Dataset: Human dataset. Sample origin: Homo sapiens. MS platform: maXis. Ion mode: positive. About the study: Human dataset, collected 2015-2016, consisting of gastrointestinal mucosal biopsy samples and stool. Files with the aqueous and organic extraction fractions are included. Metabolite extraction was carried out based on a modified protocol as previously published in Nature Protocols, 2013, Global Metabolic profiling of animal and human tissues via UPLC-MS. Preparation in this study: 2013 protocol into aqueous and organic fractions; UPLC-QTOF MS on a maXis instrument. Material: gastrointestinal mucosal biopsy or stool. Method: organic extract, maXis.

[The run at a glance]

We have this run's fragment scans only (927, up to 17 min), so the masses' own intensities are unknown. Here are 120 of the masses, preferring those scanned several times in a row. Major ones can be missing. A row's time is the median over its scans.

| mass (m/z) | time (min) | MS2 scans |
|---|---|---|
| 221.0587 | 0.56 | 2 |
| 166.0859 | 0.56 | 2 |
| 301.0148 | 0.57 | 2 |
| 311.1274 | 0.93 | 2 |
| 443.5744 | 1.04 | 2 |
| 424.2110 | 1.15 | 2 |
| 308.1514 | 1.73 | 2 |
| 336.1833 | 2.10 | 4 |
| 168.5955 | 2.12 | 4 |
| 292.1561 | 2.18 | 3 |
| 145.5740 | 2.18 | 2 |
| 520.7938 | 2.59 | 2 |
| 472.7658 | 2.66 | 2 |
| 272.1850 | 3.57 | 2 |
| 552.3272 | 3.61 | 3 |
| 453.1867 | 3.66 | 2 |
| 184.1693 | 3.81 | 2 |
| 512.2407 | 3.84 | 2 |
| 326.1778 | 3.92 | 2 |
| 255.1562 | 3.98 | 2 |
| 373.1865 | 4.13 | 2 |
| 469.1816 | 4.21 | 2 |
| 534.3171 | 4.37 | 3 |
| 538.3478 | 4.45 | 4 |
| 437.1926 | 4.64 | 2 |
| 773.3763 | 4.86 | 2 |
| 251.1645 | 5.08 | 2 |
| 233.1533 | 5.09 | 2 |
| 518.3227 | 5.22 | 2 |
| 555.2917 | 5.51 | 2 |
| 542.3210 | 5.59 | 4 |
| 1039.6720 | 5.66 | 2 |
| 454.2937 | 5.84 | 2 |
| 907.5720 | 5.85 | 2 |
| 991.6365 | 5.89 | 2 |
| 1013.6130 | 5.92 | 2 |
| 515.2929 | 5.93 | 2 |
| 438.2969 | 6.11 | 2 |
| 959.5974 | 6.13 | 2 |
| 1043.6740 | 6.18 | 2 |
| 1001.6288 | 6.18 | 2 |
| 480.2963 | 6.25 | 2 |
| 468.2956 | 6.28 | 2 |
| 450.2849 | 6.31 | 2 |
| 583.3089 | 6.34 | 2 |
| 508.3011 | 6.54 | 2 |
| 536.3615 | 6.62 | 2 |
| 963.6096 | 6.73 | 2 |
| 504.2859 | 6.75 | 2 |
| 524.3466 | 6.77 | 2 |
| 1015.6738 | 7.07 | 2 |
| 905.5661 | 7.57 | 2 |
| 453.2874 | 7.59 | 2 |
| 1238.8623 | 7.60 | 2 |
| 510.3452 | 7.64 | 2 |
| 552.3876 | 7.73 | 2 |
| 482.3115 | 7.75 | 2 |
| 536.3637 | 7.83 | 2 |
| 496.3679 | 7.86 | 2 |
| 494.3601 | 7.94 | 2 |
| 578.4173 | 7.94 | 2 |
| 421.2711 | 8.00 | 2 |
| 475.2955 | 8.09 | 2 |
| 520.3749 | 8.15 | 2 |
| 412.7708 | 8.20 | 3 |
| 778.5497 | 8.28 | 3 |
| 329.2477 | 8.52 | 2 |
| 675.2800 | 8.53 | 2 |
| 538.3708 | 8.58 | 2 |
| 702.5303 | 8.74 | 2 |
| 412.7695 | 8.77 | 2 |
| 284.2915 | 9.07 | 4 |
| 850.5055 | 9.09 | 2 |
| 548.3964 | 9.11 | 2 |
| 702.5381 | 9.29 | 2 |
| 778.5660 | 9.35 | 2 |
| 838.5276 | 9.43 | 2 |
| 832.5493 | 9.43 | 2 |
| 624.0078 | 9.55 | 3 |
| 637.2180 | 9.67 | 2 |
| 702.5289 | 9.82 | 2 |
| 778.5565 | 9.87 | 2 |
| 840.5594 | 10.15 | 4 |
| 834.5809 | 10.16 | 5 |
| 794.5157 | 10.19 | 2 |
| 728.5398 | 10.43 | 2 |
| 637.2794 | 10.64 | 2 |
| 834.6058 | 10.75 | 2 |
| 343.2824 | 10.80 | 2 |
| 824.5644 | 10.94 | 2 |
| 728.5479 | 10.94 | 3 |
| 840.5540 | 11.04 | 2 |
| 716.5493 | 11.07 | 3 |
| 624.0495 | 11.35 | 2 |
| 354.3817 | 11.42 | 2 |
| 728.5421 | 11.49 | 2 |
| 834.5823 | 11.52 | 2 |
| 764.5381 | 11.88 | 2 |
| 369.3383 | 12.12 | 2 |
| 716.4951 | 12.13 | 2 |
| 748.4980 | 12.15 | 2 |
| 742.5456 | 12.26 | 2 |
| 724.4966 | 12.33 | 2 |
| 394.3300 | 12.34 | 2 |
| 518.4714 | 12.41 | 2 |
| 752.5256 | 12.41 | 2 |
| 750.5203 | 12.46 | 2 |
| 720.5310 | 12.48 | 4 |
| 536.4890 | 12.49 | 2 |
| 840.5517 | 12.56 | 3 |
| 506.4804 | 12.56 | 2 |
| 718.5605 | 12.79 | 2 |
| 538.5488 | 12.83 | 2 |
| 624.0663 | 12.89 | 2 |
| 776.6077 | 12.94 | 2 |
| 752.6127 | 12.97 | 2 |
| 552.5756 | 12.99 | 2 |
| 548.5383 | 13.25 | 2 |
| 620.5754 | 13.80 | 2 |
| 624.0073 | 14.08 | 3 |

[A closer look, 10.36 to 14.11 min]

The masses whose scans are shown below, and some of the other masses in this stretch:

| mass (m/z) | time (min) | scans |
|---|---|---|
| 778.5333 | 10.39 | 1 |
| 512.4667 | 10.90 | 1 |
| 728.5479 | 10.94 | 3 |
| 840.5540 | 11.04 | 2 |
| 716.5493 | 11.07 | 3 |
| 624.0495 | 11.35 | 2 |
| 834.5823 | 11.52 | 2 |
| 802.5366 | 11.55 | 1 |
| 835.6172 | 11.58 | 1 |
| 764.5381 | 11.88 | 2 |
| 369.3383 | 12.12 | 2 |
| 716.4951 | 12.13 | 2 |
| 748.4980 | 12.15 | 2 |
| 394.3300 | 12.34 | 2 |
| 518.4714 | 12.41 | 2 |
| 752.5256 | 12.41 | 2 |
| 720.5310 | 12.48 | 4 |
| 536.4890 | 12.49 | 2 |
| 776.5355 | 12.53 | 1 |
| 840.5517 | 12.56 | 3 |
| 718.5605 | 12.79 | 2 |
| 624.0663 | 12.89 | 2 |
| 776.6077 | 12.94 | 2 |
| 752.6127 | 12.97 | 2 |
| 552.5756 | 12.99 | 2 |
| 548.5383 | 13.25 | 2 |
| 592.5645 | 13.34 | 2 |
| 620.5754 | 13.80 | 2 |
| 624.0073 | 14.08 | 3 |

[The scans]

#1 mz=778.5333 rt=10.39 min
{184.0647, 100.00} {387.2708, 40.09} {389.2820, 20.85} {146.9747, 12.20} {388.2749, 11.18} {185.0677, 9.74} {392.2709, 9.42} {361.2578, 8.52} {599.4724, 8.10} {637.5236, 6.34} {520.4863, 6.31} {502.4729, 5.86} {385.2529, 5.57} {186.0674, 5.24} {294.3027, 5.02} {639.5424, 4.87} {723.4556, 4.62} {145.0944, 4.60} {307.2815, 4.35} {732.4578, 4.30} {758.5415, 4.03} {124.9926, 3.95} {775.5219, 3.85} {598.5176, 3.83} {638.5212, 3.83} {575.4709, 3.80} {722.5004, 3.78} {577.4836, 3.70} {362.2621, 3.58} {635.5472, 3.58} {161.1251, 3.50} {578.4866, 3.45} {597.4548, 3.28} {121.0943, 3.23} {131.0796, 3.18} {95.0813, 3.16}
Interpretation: Probably PC 34:3, C42H78NO8P, as [M+Na]+. Another ion of the same compound would help confirm this. (p = 0.73).
Peak assignments:
  m/z 520.4863 C37H62N+
  m/z 637.5236 C37H75NaO4P+

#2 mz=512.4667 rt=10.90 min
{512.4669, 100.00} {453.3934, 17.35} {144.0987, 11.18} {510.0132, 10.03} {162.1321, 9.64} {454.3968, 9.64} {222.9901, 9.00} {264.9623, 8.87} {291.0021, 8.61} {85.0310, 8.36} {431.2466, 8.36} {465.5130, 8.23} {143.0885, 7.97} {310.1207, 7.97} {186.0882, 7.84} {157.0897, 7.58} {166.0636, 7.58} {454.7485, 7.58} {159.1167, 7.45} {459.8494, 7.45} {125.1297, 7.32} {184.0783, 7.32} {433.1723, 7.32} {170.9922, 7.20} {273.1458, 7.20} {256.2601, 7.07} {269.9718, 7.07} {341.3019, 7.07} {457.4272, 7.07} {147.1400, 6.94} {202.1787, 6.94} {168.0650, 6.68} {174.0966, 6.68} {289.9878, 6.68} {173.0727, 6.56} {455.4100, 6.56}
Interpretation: Tentative composition C31H62NO4+.

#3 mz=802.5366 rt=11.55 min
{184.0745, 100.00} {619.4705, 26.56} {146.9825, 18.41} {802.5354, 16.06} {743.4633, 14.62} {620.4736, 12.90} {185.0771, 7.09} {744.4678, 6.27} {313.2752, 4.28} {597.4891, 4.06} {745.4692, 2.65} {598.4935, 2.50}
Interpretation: Ion formula C44H78NNaO8P+; adduct and structure open. (p = 0.94). Class: Glycerophospholipids.
Peak assignments:
  m/z 146.9825 C4H4O4P+
  m/z 743.4633 C41H69NaO8P+ (C3H9N lost)
  m/z 802.5354 precursor

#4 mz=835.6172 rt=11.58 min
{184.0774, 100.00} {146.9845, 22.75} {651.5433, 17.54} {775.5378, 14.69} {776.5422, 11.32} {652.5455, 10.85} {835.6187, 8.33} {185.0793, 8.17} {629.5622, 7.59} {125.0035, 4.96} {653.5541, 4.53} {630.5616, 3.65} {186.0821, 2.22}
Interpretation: Tentative composition C44H88N2O10P+. Another ion of the same compound would help confirm this.

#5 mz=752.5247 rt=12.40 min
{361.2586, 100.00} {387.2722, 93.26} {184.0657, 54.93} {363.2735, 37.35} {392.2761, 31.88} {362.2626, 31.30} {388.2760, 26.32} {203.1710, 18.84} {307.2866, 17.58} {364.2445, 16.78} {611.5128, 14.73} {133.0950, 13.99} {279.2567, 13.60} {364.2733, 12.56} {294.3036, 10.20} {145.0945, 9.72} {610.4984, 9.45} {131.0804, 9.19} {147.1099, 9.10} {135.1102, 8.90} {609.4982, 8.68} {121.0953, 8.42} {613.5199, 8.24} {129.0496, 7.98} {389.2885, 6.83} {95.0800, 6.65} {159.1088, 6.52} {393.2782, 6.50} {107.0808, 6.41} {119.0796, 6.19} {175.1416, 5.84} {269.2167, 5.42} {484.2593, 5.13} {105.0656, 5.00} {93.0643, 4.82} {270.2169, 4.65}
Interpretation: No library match. No formula scored well. By mass alone: 131.0804 C5H11N2O2+, 107.0808 C3H11N2O2+.

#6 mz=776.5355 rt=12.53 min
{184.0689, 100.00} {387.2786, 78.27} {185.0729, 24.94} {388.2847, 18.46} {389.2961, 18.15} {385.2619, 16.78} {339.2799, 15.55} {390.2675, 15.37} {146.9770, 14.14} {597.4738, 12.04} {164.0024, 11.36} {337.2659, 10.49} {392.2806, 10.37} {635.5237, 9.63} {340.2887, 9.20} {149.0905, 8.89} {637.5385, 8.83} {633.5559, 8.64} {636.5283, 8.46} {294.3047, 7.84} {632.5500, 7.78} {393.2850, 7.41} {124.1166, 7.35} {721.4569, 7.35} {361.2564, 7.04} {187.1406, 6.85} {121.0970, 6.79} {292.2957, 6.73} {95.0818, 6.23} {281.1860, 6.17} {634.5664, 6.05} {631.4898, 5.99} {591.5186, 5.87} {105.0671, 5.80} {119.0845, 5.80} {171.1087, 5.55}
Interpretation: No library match. No formula scored well. By mass alone: 149.0905 C5H13N2O3+, 119.0845 C9H11+.

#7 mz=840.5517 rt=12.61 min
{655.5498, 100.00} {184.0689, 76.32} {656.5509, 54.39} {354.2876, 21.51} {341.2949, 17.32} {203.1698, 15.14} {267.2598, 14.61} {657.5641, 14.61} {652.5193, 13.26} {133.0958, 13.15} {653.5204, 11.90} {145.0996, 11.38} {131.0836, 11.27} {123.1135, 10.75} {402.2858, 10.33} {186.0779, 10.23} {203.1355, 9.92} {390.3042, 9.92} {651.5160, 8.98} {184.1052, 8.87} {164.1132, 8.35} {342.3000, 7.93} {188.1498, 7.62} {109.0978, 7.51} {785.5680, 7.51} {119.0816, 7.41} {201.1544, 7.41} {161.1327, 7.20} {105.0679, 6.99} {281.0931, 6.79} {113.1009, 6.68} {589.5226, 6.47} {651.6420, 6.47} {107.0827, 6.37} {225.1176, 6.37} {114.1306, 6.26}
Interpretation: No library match. No formula scored well. By mass alone: 161.1327 C12H17+, 133.0958 C5H13N2O2+.

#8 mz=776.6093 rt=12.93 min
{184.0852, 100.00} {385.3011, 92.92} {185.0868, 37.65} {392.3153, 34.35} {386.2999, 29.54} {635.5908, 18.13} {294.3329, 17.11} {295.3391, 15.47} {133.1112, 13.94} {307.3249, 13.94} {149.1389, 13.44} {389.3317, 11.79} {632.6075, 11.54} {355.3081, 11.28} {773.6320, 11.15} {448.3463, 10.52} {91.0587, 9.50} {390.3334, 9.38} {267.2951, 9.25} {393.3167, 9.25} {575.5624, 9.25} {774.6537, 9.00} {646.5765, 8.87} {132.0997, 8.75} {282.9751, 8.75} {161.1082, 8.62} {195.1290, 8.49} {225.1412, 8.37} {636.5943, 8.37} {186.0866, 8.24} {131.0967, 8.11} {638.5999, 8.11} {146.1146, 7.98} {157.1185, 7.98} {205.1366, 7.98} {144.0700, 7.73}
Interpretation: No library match. No formula scored well. Neutral losses: C2H8NO4P to 635.5908. By mass alone: 149.1389 C5H17N4O+.

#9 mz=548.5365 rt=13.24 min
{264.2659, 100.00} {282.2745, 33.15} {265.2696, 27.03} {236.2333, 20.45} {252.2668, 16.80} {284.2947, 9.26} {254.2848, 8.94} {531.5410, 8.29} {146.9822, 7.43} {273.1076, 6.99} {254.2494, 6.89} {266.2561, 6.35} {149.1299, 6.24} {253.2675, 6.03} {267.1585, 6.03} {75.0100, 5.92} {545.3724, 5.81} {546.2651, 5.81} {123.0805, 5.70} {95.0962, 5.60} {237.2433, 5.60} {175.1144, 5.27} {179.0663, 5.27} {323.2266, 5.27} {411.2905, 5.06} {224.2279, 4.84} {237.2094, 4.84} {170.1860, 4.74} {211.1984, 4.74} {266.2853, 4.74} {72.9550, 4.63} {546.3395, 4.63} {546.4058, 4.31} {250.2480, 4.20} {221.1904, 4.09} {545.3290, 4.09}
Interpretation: Cer 18:1;O2/18:0, C36H71NO3, [M+H-H2O]+; ceramide by its class-specific fragments.
Peak assignments:
  m/z 123.0805 C8H11O+
  m/z 252.2668 C17H34N+
  m/z 264.2659 C18H34N+
  m/z 284.2947 C18H38NO+

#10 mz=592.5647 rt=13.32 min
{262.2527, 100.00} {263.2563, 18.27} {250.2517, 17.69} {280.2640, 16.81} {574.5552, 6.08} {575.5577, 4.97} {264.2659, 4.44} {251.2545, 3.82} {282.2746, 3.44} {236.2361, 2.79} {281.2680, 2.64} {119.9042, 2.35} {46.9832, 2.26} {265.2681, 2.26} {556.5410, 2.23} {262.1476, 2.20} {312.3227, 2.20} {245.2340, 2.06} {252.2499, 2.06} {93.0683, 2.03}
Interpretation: A weak lead: Cer 38:2;O2, C38H73NO3, [M+H]+. (p = 0.68).
Peak assignments:
  m/z 250.2517 C17H32N+
  m/z 262.2527 C18H32N+
  m/z 264.2659 C18H34N+
  m/z 574.5552 C38H72NO2+ (H2O lost)

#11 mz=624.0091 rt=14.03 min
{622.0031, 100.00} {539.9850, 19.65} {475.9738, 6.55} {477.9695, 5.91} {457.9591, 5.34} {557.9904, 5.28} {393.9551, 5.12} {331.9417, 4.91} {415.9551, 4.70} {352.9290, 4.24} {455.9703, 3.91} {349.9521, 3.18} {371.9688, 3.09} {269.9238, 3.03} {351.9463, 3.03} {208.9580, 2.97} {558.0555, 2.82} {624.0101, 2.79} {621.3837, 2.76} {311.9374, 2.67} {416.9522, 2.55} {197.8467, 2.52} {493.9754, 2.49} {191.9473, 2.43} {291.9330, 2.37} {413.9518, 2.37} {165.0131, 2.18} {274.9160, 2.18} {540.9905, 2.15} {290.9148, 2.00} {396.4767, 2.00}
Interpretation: Reads as inorganic or metal-containing ion. (p = 0.80)

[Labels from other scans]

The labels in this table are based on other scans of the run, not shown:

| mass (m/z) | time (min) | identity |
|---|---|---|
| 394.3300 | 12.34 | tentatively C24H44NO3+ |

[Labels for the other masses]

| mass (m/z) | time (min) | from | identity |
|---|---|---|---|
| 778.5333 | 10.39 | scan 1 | likely PC 34:3, C42H78NO8P [M+Na]+ |
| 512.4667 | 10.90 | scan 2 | tentatively C31H62NO4+ |
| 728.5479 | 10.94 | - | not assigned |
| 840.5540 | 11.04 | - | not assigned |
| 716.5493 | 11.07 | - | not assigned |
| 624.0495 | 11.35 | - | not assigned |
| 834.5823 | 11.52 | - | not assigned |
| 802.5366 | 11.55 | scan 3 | C44H78NNaO8P+ |
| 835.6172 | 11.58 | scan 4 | tentatively C44H88N2O10P+ |
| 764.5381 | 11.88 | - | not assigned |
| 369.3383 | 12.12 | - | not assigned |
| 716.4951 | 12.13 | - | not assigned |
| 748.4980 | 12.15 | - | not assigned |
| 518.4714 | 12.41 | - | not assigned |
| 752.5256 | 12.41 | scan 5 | not assigned |
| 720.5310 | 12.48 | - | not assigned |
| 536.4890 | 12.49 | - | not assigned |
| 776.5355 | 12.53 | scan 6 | not assigned |
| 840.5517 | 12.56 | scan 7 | not assigned |
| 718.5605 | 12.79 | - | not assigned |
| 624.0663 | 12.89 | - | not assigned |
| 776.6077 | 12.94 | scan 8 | not assigned |
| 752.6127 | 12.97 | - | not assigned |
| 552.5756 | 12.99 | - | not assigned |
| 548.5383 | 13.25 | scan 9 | Cer 18:1;O2/18:0, C36H71NO3 [M+H-H2O]+ |
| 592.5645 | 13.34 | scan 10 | tentatively Cer 38:2;O2, C38H73NO3 [M+H]+ |
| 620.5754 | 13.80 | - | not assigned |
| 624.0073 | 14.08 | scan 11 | probably an inorganic or metal-containing ion |